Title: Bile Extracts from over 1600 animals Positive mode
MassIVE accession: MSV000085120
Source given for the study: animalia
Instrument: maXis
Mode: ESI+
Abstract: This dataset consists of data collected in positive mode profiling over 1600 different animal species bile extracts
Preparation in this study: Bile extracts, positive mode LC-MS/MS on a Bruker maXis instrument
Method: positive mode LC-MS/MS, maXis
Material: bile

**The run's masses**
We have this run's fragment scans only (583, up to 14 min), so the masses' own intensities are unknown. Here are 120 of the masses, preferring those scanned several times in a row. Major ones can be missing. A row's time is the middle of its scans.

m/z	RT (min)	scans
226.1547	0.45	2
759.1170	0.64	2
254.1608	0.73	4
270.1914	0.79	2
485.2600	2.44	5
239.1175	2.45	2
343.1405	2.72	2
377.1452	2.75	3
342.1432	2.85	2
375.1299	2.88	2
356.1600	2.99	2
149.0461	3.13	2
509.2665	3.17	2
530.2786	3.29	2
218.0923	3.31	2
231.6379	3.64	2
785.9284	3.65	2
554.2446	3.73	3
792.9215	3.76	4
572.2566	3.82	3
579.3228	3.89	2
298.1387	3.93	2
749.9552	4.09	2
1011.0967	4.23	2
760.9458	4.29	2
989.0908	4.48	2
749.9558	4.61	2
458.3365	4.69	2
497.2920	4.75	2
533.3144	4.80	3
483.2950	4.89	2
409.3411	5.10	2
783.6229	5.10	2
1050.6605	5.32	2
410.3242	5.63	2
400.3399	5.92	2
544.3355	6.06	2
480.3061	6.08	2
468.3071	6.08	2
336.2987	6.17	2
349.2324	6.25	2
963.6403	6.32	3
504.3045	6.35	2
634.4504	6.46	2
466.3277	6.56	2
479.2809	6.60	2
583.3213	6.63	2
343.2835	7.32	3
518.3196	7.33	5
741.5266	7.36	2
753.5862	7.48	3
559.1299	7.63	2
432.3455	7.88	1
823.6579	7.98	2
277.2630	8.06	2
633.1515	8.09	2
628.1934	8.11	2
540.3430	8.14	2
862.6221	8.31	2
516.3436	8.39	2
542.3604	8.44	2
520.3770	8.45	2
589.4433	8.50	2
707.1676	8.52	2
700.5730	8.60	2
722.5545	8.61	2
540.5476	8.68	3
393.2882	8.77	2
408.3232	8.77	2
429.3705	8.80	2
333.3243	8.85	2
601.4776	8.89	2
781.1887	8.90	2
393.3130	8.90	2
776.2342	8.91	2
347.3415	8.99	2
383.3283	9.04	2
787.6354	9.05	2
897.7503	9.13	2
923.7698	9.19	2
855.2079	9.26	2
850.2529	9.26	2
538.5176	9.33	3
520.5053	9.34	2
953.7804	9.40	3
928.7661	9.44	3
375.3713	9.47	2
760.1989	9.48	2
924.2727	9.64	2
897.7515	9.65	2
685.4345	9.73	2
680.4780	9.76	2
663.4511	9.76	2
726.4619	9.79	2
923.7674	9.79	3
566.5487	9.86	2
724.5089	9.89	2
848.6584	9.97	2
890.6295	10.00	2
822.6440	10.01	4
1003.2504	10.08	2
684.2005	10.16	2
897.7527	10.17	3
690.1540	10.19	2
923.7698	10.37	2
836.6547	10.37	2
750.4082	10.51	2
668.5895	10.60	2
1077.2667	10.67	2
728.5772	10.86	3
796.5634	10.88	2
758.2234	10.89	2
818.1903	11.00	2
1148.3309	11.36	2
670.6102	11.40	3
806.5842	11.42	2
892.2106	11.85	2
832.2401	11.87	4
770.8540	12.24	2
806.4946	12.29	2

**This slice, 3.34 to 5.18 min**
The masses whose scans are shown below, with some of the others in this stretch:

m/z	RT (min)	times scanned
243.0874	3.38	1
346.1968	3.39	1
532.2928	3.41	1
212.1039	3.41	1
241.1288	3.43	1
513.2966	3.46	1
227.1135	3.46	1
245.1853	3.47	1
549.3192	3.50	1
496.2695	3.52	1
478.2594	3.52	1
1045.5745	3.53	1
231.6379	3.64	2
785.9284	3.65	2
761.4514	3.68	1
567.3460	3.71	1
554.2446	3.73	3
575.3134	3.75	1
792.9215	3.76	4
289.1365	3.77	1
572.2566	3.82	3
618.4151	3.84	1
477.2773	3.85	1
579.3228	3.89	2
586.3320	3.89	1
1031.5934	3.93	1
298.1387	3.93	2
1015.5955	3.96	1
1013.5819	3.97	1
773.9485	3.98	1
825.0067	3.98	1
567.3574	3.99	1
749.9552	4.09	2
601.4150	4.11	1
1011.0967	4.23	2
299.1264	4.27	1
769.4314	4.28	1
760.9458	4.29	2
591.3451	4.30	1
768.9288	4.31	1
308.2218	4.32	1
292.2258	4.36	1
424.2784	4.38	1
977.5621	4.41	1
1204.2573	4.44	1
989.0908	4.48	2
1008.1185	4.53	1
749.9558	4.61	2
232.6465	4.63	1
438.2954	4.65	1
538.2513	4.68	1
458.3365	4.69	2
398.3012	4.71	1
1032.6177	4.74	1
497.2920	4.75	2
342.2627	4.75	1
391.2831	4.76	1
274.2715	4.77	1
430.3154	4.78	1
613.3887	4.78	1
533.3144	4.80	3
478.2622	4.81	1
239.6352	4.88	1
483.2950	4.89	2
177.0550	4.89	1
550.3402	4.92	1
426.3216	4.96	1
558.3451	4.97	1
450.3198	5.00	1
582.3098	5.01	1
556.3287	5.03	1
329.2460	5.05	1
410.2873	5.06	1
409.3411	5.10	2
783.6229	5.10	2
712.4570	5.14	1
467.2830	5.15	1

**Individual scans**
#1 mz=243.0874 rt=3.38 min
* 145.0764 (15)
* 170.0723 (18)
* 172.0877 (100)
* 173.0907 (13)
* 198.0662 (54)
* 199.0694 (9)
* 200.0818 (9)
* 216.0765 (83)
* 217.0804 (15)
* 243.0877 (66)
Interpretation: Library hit: lumichrome; C12H10N4O2; [M+H]+; Cc1cc2nc3[nH]c(=O)[nH]c(=O)c3nc2cc1C.
Peak formulas, by exact mass:
145.0764 C9H9N2+ (loss of C3H2N2O2)
170.0723 C10H8N3+ (loss of C2H3NO2)
172.0877 C10H10N3+ (loss of C2HNO2)
198.0662 C11H8N3O+ (loss of CH3NO)
200.0818 C11H10N3O+ (loss of HNCO)
216.0765 C11H10N3O2+ (loss of HCN)
243.0877 C12H11N4O2+ (precursor)

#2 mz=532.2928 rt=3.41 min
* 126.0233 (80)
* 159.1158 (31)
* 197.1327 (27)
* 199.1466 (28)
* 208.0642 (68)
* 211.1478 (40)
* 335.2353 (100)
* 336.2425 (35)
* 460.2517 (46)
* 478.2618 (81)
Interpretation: Composition C26H46NO8S+; not identified further.
Peak formulas, by exact mass:
126.0233 C2H8NO3S+
159.1158 C12H15+
197.1327 C15H17+
199.1466 C15H19+
208.0642 C7H14NO4S+
211.1478 C16H19+
335.2353 C24H31O+
460.2517 C26H38NO4S+
478.2618 C26H40NO5S+ (loss of 3 H2O)

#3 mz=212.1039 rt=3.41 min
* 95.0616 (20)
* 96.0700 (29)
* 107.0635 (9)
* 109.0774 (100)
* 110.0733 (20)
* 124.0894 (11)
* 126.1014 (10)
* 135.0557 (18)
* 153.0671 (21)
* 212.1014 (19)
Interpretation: [M+H]+ of C9H13N3O3; probably N-Acetyl-3-methylhistidine, CC(=O)NC(Cc1cncn1C)C(=O)O or a near isomer.
Possible structures for C9H13N3O3 [M+H]+ (probability):
N-Acetyl-3-methylhistidine, CC(=O)NC(Cc1cncn1C)C(=O)O: 0.38
other: 0.62
Peak formulas, by exact mass:
95.0616 C5H7N2+ (loss of C4H7NO3)
109.0774 C6H9N2+ (loss of C3H5NO3)
126.1014 C6H12N3+ (loss of C3H2O3)
135.0557 C7H7N2O+ (loss of C2H7NO2)
153.0671 C7H9N2O2+ (loss of C2H5NO)
212.1014 C9H14N3O3+ (precursor)

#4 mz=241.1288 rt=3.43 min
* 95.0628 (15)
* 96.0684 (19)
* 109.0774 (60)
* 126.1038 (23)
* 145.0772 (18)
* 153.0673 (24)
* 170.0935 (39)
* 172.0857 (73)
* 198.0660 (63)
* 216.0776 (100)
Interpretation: Composition C10H17N4O3+; not identified further.

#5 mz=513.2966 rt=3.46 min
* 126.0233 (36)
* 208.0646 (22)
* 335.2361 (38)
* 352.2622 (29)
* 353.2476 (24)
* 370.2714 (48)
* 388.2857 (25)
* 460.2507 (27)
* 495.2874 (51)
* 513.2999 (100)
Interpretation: Composition C26H45N2O6S+; not identified further. Likely class: Steroids and steroid derivatives.
Peak formulas, by exact mass:
126.0233 C2H8NO3S+
208.0646 C7H14NO4S+
352.2622 C24H34NO+
460.2507 C26H38NO4S+ (loss of 2 H2O + NH3)
495.2874 C26H43N2O5S+ (loss of H2O)
513.2999 C26H45N2O6S+ (precursor)

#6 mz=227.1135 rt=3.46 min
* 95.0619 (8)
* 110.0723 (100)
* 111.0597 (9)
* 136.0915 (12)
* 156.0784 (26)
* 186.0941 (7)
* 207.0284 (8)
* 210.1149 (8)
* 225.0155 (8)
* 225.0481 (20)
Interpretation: Tentatively Carnosine, NCCC(=O)NC(Cc1cnc[nH]1)C(=O)O or a related isomer (C9H14N4O3, [M+H]+).
Possible structures for C9H14N4O3 [M+H]+ (probability):
Carnosine, NCCC(=O)NC(Cc1cnc[nH]1)C(=O)O: 0.38
NCCC(=O)NC(Cc1ncc[nH]1)C(=O)O: 0.27
Alanylhistidine, CC(N)C(=O)NC(Cc1cnc[nH]1)C(=O)O: 0.09
other: 0.26
Peak formulas, by exact mass:
95.0619 C5H7N2+ (loss of C4H8N2O3)
110.0723 C5H8N3+ (loss of C4H7NO3)

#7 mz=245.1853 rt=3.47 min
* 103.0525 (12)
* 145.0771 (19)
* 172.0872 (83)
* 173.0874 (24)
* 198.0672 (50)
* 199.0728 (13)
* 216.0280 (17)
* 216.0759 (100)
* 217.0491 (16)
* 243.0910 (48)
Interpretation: No formula scored well. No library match.

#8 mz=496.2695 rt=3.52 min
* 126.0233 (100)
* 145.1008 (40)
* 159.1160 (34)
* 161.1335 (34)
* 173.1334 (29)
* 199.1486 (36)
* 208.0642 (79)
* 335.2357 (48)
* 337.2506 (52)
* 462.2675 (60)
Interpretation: Composition C26H42NO6S+; not identified further.
Peak formulas, by exact mass:
126.0233 C2H8NO3S+
145.1008 C11H13+
159.1160 C12H15+
161.1335 C12H17+
173.1334 C13H17+
199.1486 C15H19+
208.0642 C7H14NO4S+
335.2357 C24H31O+
337.2506 C24H33O+

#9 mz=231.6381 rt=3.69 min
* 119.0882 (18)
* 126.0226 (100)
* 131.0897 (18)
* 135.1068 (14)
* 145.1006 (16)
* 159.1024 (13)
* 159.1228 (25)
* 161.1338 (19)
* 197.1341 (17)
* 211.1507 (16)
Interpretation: No formula scored well. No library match.

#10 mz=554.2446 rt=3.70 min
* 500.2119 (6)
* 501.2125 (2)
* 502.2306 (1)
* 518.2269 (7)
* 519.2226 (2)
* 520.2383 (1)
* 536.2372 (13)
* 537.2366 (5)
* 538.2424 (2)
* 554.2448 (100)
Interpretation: Mass differences fit H2O to 536.2372, 2 H2O to 518.2269, 3 H2O to 500.2119. No formula scored well. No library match.

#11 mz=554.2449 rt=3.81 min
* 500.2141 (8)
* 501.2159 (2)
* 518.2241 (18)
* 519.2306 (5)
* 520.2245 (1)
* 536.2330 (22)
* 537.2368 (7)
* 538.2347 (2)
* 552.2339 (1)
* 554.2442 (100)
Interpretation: Mass differences fit H2O to 536.2330, 2 H2O to 518.2241, 3 H2O to 500.2141. Candidate ion formulas, none certain: C23H40NO14+ 0.70. If right, neutral C23H39NO14, [M+H]+. Assuming C23H40NO14+: peaks explained: 536.2330 C23H38NO13+, 518.2241 C23H36NO12+, 500.2141 C23H34NO11+. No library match.

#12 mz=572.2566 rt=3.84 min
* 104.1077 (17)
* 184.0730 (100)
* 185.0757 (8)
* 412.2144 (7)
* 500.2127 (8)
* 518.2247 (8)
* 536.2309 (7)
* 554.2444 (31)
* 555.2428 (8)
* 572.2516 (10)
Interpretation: Mass differences fit H2O to 554.2444. By mass alone: 104.1077 C5H14NO+. No formula scored well. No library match.

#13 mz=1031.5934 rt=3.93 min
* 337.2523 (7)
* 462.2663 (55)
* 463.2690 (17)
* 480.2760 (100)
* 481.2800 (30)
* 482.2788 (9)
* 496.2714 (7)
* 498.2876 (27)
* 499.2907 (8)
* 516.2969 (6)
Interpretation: Composition C52H91N2O14S2+; not identified further.

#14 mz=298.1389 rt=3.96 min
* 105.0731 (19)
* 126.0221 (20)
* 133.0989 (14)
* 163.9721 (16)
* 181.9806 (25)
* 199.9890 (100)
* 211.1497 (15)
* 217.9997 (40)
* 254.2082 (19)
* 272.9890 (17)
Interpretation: Tentative composition C16H21NNaO3+. Another ion of the same compound would help confirm this. Some main peaks are unassigned, so the spectrum may be mixed.

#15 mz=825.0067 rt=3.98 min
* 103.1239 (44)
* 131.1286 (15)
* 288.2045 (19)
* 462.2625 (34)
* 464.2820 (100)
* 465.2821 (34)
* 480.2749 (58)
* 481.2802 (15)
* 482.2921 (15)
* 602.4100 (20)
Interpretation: By mass alone: 131.1286 C5H15N4+, 103.1239 C5H15N2+. No formula scored well. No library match.

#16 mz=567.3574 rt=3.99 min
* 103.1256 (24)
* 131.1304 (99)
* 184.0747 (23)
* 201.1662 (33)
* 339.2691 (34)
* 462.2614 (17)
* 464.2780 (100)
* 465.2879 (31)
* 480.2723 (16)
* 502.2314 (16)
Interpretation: By mass alone: 131.1304 C5H15N4+. No formula scored well. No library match.

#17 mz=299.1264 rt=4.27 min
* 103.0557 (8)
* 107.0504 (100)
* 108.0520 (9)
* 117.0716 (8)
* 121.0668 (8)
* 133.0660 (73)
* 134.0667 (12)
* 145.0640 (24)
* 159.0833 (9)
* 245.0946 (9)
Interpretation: Enterolactone, O=C1OCC(Cc2cccc(O)c2)C1Cc1cccc(O)c1 or a close isomer (C18H18O4, [M+H]+). Likely class: Furanoid lignans.
Possible structures for C18H18O4 [M+H]+ (probability):
Enterolactone, O=C1OCC(Cc2cccc(O)c2)C1Cc1cccc(O)c1: 0.43
other: 0.57
Peak formulas, by exact mass:
103.0557 C8H7+ (loss of C10H12O4)
107.0504 C7H7O+ (loss of C11H12O3)
117.0716 C9H9+ (loss of C9H10O4)
133.0660 C9H9O+ (loss of C9H10O3)
145.0640 C10H9O+ (loss of C8H10O3)
245.0946 C18H13O+ (loss of 3 H2O)

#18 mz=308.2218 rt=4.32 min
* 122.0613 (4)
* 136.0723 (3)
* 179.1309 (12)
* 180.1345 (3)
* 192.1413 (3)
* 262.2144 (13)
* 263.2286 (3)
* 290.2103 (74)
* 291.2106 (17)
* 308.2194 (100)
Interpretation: C18H30NO3+; most likely C18H29NO3 as [M+H]+. No structure assigned.
Peak formulas, by exact mass:
122.0613 C7H8NO+ (loss of C11H22O2)
262.2144 C17H28NO+ (loss of CH2O2)
290.2103 C18H28NO2+ (loss of H2O)
308.2194 C18H30NO3+ (precursor)

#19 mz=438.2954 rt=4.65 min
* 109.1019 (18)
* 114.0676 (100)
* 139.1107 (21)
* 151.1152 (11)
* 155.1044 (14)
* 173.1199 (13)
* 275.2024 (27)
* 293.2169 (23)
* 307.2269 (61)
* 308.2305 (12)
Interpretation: By mass alone: 109.1019 C8H13+. Candidate ion formulas, none certain: C23H40N3O5+ 0.15. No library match.

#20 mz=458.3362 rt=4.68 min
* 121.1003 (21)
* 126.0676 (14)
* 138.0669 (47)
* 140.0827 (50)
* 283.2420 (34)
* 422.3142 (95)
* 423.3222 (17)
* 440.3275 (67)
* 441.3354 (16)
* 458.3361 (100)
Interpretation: C27H44N3O3+; most likely C27H43N3O3 as [M+H]+. No structure assigned.
Peak formulas, by exact mass:
121.1003 C9H13+
138.0669 C6H8N3O+
140.0827 C6H10N3O+
283.2420 C21H31+ (loss of C6H13N3O3)
422.3142 C27H40N3O+ (loss of 2 H2O)
440.3275 C27H42N3O2+ (loss of H2O)
458.3361 C27H44N3O3+ (precursor)

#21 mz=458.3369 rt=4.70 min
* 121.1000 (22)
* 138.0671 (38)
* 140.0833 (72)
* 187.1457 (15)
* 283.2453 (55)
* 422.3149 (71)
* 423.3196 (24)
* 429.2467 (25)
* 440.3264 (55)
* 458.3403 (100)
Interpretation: C27H44N3O3+; most likely C27H43N3O3 as [M+H]+. No structure assigned.
Peak formulas, by exact mass:
121.1000 C9H13+
138.0671 C6H8N3O+
187.1457 C9H19N2O2+
422.3149 C27H40N3O+ (loss of 2 H2O)
440.3264 C27H42N3O2+ (loss of H2O)
458.3403 C27H44N3O3+ (precursor)

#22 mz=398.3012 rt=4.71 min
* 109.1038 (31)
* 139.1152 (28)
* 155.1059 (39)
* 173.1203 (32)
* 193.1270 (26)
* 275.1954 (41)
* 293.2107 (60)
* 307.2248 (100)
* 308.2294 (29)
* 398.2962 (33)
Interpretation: No formula scored well. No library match.

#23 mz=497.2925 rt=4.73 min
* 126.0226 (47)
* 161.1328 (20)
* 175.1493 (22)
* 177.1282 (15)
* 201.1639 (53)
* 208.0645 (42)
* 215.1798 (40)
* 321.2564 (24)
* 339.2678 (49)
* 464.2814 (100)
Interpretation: C27H45O6S+; most likely C27H48O8S as [M+H-2H2O]+. No structure assigned. A better scan would help confirm this.
Possible structures for C27H48O8S [M+H-2H2O]+ (probability):
CC(COS(=O)(=O)O)C(O)CCC(C)C1CCC2C3C(O)CC4CC(O)CCC4(C)C3CC(O)C12C: 0.04
CC(CO)C(CCC(C)C1CCC2C3C(O)CC4CC(O)CCC4(C)C3CC(O)C12C)OS(=O)(=O)O (in silico): 0.04
5b-Cyprinol sulfate, CC(CCCC(CO)COS(=O)(=O)O)C1CCC2C3C(O)CC4CC(O)CCC4(C)C3CC(O)C12C: 0.03
other: 0.89
Peak formulas, by exact mass:
161.1328 C12H17+
175.1493 C13H19+
177.1282 C12H17O+
201.1639 C15H21+
215.1798 C16H23+
321.2564 C24H33+
339.2678 C24H35O+

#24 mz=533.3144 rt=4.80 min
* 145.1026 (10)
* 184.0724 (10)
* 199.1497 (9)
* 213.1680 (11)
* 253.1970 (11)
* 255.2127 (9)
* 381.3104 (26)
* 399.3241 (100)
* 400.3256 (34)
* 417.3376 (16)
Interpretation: Composition C27H49O8S+; not identified further. Some main peaks are unassigned, so the spectrum may be mixed.

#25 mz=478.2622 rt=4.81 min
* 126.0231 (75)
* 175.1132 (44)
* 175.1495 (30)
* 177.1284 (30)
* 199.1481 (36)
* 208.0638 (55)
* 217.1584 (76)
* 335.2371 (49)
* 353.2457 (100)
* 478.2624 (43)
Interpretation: C26H40NO5S+; most likely C26H39NO5S as [M+H]+. No structure assigned.
Possible structures (probability):
CC(CCC(=O)NCCS(=O)(=O)O)C1CCC2C3C=CC4=CC(=O)CCC4(C)C3CCC12C as [M+H]+ (in silico): 0.17
CC(CCC(=O)NCCS(=O)(=O)O)C1CCC2C3C(O)CC4=CC(=O)CCC4(C)C3CCC12C as [M+H-H2O]+: 0.06
other: 0.77
Peak formulas, by exact mass:
126.0231 C2H8NO3S+
175.1132 C12H15O+
175.1495 C13H19+
177.1284 C12H17O+
199.1481 C15H19+
208.0638 C7H14NO4S+
217.1584 C15H21O+
353.2457 C24H33O2+ (loss of C2H7NO3S)
478.2624 C26H40NO5S+ (precursor)

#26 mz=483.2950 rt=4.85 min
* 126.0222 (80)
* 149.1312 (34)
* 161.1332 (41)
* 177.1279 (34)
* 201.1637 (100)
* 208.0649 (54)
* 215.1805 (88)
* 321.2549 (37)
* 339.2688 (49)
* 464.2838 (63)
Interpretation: By mass alone: 161.1332 C12H17+. No formula scored well. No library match.

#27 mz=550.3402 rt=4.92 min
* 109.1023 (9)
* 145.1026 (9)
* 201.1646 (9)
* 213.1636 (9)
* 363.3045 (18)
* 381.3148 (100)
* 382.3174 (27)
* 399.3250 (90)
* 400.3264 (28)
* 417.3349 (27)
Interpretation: C27H52NO8S+; most likely C27H48O8S as [M+NH4]+. No structure assigned.

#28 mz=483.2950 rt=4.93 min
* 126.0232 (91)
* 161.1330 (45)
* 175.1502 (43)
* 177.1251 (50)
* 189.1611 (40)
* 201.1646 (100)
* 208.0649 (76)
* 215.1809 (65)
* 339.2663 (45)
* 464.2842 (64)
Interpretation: By mass alone: 161.1330 C12H17+. No formula scored well. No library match.

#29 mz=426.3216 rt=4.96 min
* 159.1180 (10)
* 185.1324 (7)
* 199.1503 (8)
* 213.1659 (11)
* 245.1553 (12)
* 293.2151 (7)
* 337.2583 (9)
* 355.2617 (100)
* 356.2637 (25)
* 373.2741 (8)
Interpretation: Tentative: cholic acid (C24H40O5, [M+NH4]+), CC(CCC(=O)O)C1CCC2C3C(O)CC4CC(O)CCC4(C)C3CC(O)C12C, or a close isomer.
Peak formulas, by exact mass:
159.1180 C12H15+
185.1324 C14H17+
199.1503 C15H19+
213.1659 C16H21+
355.2617 C24H35O2+
373.2741 C24H37O3+ (loss of 2 H2O + NH3)

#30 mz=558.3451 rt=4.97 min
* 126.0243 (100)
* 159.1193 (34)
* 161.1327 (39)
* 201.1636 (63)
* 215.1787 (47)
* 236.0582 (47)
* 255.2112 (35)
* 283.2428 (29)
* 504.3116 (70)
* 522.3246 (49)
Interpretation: C29H52NO7S+; most likely C29H51NO7S as [M+H]+. No structure assigned.
Possible structures for C29H51NO7S [M+H]+ (probability):
CC(CCC(O)C(C)C(=O)NCCS(=O)(=O)O)C1CCC2C3C(O)CC4CC(O)CCC4(C)C3CCC12C (in silico): 0.17
other: 0.83
Peak formulas, by exact mass:
159.1193 C9H19S+
161.1327 C12H17+
201.1636 C15H21+
215.1787 C16H23+
236.0582 C8H14NO5S+
255.2112 C19H27+
522.3246 C29H48NO5S+ (loss of 2 H2O)

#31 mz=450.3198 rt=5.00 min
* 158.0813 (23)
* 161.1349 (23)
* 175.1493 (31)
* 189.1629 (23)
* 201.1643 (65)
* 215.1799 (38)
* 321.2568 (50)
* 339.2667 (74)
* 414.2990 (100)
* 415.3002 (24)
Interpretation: C26H43NO5, seen as [M+H]+. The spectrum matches Glycoursodeoxycholic acid, CC(CCC(=O)NCC(=O)O)C1CCC2C3C(O)CC4CC(O)CCC4(C)C3CCC12C (MSI level 2). The spectrum does not separate it from glycodeoxycholic acid (CC(CCC(=O)NCC(=O)O)C1CCC2C3CCC4CC(O)CCC4(C)C3CC(O)C12C).
Peak formulas, by exact mass:
158.0813 C7H12NO3+
175.1493 C13H19+
189.1629 C14H21+
201.1643 C15H21+
215.1799 C16H23+
321.2568 C24H33+
339.2667 C24H35O+
414.2990 C26H40NO3+ (loss of 2 H2O)

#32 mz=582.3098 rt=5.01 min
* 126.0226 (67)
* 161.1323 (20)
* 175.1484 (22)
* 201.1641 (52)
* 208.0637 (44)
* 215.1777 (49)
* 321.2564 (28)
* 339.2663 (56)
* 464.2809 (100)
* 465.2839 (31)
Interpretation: No formula scored well. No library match.

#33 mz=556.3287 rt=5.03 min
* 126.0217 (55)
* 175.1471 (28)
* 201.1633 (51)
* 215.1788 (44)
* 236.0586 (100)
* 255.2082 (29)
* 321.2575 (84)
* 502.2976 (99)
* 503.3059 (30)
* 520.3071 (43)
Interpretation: Composition C29H50NO7S+; not identified further.
Peak formulas, by exact mass:
126.0217 C2H8NO3S+
175.1471 C13H19+
201.1633 C15H21+
215.1788 C16H23+
236.0586 C8H14NO5S+
502.2976 C29H44NO4S+ (loss of 3 H2O)
503.3059 C26H47O7S+ (loss of C3H3N)
520.3071 C29H46NO5S+ (loss of 2 H2O)

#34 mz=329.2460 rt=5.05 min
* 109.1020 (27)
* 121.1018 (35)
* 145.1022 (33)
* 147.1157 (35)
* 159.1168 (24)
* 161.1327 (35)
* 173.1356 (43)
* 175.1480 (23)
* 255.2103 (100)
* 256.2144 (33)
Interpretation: Composition C22H33O2+; not identified further.
Peak formulas, by exact mass:
109.1020 C8H13+
121.1018 C9H13+
145.1022 C11H13+ (loss of C11H20O2)
147.1157 C11H15+ (loss of C11H18O2)
159.1168 C12H15+ (loss of C10H18O2)
161.1327 C12H17+ (loss of C10H16O2)
175.1480 C13H19+ (loss of C9H14O2)
255.2103 C19H27+ (loss of C3H6O2)

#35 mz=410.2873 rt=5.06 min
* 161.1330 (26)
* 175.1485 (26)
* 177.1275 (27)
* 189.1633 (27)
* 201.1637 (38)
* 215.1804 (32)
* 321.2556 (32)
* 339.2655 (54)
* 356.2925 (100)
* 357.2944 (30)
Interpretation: Tentative composition C23H40NO5+. A better scan would help confirm this.
Peak formulas, by exact mass:
161.1330 C12H17+
175.1485 C13H19+
177.1275 C12H17O+
189.1633 C14H21+
201.1637 C15H21+
215.1804 C16H23+ (loss of C7H17NO5)

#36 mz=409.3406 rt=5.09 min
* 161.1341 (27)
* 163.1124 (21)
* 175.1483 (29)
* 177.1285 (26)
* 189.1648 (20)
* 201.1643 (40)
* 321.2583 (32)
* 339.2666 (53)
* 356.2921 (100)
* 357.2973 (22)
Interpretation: Tentatively CC(CCC(N)=O)C1CCC2C3C(O)CC4CC(O)CCC4(C)C3CCC12C or a related isomer (C24H41NO3, [M+NH4]+).
Possible structures for C24H41NO3 [M+NH4]+ (probability):
CC(CCC(N)=O)C1CCC2C3C(O)CC4CC(O)CCC4(C)C3CCC12C: 0.41
CC(CCC(N)=O)C1CCC2C3CC(O)C4CC(O)CCC4(C)C3CCC12C (in silico): 0.05
CC(CCC(N)=O)C1CCC2C3CCC4CC(O)CCC4(C)C3CC(O)C12C: 0.04
other: 0.50
Peak formulas, by exact mass:
161.1341 C12H17+
163.1124 C11H15O+
175.1483 C13H19+
177.1285 C12H17O+
189.1648 C14H21+
201.1643 C15H21+
339.2666 C19H35N2O3+ (loss of C5H10)
356.2921 C24H38NO+ (loss of 2 H2O + NH3)

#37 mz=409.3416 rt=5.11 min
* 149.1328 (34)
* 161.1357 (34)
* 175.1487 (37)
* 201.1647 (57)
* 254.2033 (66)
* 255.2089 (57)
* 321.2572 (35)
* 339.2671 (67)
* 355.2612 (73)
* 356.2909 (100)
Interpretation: Tentative composition C24H45N2O3+. Likely class: Steroids and steroid derivatives.
Peak formulas, by exact mass:
149.1328 C11H17+
175.1487 C13H19+
201.1647 C15H21+
255.2089 C14H27N2O2+ (loss of C10H18O)
321.2572 C19H33N2O2+ (loss of C5H12O)
339.2671 C19H35N2O3+ (loss of C5H10)

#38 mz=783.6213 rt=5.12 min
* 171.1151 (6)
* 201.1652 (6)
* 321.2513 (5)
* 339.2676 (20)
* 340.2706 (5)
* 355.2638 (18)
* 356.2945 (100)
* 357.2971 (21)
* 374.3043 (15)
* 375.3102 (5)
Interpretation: Elutes with scan 36, and together they fit one molecule, C24H41NO3, as [M+NH4]+ there and [2M+H]+ here. That would make the ion C48H83N2O6+.
Possible structures for C24H41NO3 [2M+H]+ (probability):
CC(CCC(N)=O)C1CCC2C3C(O)CC4CC(O)CCC4(C)C3CCC12C: 0.21
CC(CCC(N)=O)C1CCC2C3CC(O)C4CC(O)CCC4(C)C3CCC12C (in silico): 0.16
other: 0.63
Peak formulas, by exact mass:
201.1652 C15H21+
355.2638 C24H35O2+
356.2945 C24H38NO+
374.3043 C24H40NO2+

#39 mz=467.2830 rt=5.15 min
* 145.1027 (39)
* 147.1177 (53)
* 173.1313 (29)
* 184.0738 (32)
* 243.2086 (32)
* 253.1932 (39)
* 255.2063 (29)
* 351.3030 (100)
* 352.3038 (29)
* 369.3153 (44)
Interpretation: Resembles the [M+H-2H2O]+ spectrum of a known compound (CC(CCCC(C)(O)COS(=O)(=O)O)C1CCC2C3C(O)CC4CC(O)CCC4(C)C3CC(O)C12C, m/z 497.2931); the precursor differs by -CH2O. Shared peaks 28, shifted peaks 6. Ion formula C26H43O5S+. The scaffold is a hypothesis.
Peak formulas, by exact mass:
145.1027 C11H13+
147.1177 C11H15+
173.1313 C13H17+
243.2086 C18H27+
253.1932 C19H25+
369.3153 C26H41O+ (loss of H2O4S)

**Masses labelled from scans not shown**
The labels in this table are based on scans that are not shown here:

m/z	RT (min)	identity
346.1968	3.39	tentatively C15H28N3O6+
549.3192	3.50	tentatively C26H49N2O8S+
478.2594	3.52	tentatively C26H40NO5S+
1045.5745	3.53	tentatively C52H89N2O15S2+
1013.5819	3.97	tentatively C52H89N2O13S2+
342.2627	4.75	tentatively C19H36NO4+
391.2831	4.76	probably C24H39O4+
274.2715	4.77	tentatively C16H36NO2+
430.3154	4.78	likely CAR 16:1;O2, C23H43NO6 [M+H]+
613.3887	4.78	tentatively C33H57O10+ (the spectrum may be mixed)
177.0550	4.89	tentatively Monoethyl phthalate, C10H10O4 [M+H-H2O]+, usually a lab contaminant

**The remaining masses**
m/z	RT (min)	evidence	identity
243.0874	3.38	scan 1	putatively lumichrome, C12H10N4O2 [M+H]+
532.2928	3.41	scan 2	C26H46NO8S+
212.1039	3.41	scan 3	likely N-Acetyl-3-methylhistidine or an isomer, C9H13N3O3 [M+H]+
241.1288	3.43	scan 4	probably C10H17N4O3+
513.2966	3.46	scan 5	C26H45N2O6S+
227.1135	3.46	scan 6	tentatively Carnosine or an isomer, C9H14N4O3 [M+H]+
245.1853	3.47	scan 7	unknown
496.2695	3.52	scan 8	C26H42NO6S+
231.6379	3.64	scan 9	unknown
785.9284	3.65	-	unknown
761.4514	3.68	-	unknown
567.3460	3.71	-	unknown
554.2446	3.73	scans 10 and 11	unknown
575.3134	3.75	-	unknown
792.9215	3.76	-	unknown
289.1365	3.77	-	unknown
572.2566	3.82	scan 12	unknown
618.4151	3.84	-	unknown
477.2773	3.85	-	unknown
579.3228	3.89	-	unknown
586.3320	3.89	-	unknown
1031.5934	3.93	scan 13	C52H91N2O14S2+
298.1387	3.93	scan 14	tentatively C16H21NNaO3+ (the spectrum may be mixed)
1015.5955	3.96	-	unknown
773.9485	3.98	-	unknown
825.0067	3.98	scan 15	unknown
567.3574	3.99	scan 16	unknown
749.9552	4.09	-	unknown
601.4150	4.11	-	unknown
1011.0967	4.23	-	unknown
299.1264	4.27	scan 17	Enterolactone or an isomer, C18H18O4 [M+H]+
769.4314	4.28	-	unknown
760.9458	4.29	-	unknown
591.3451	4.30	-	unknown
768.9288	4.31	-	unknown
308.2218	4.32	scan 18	probably C18H29NO3 [M+H]+
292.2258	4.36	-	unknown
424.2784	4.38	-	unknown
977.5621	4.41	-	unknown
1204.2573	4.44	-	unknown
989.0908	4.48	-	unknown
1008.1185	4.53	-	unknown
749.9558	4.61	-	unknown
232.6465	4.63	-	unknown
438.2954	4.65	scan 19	unknown
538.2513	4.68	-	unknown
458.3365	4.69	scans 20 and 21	probably C27H43N3O3 [M+H]+
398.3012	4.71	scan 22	unknown
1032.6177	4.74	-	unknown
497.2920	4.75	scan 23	probably C27H48O8S [M+H-2H2O]+
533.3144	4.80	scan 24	probably C27H49O8S+ (the spectrum may be mixed)
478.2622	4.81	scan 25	probably C26H39NO5S [M+H]+
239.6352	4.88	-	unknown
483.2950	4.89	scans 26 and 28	unknown
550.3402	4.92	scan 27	probably C27H48O8S [M+NH4]+
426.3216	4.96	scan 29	tentatively cholic acid or an isomer, C24H40O5 [M+NH4]+
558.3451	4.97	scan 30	probably C29H51NO7S [M+H]+
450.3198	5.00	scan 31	putatively Glycoursodeoxycholic acid or an isomer, C26H43NO5 [M+H]+
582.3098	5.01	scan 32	unknown
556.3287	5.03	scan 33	C29H50NO7S+
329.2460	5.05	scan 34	C22H33O2+
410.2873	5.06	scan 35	tentatively C23H40NO5+
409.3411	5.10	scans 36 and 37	tentatively CC(CCC(N)=O)C1CCC2C3C(O)CC4CC(O)CCC4(C)C3CCC12C or an isomer, C24H41NO3 [M+NH4]+
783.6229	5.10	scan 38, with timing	probably [2M+H]+ of the molecule that gives 409.3411 (C24H41NO3)
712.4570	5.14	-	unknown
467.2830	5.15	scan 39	C26H43O5S+

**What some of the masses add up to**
- At 5.10 min, 2 masses probably come from one molecule, tentatively CC(CCC(N)=O)C1CCC2C3C(O)CC4CC(O)CCC4(C)C3CCC12C or an isomer (C24H41NO3): 409.3411 [M+NH4]+ and 783.6229 [2M+H]+.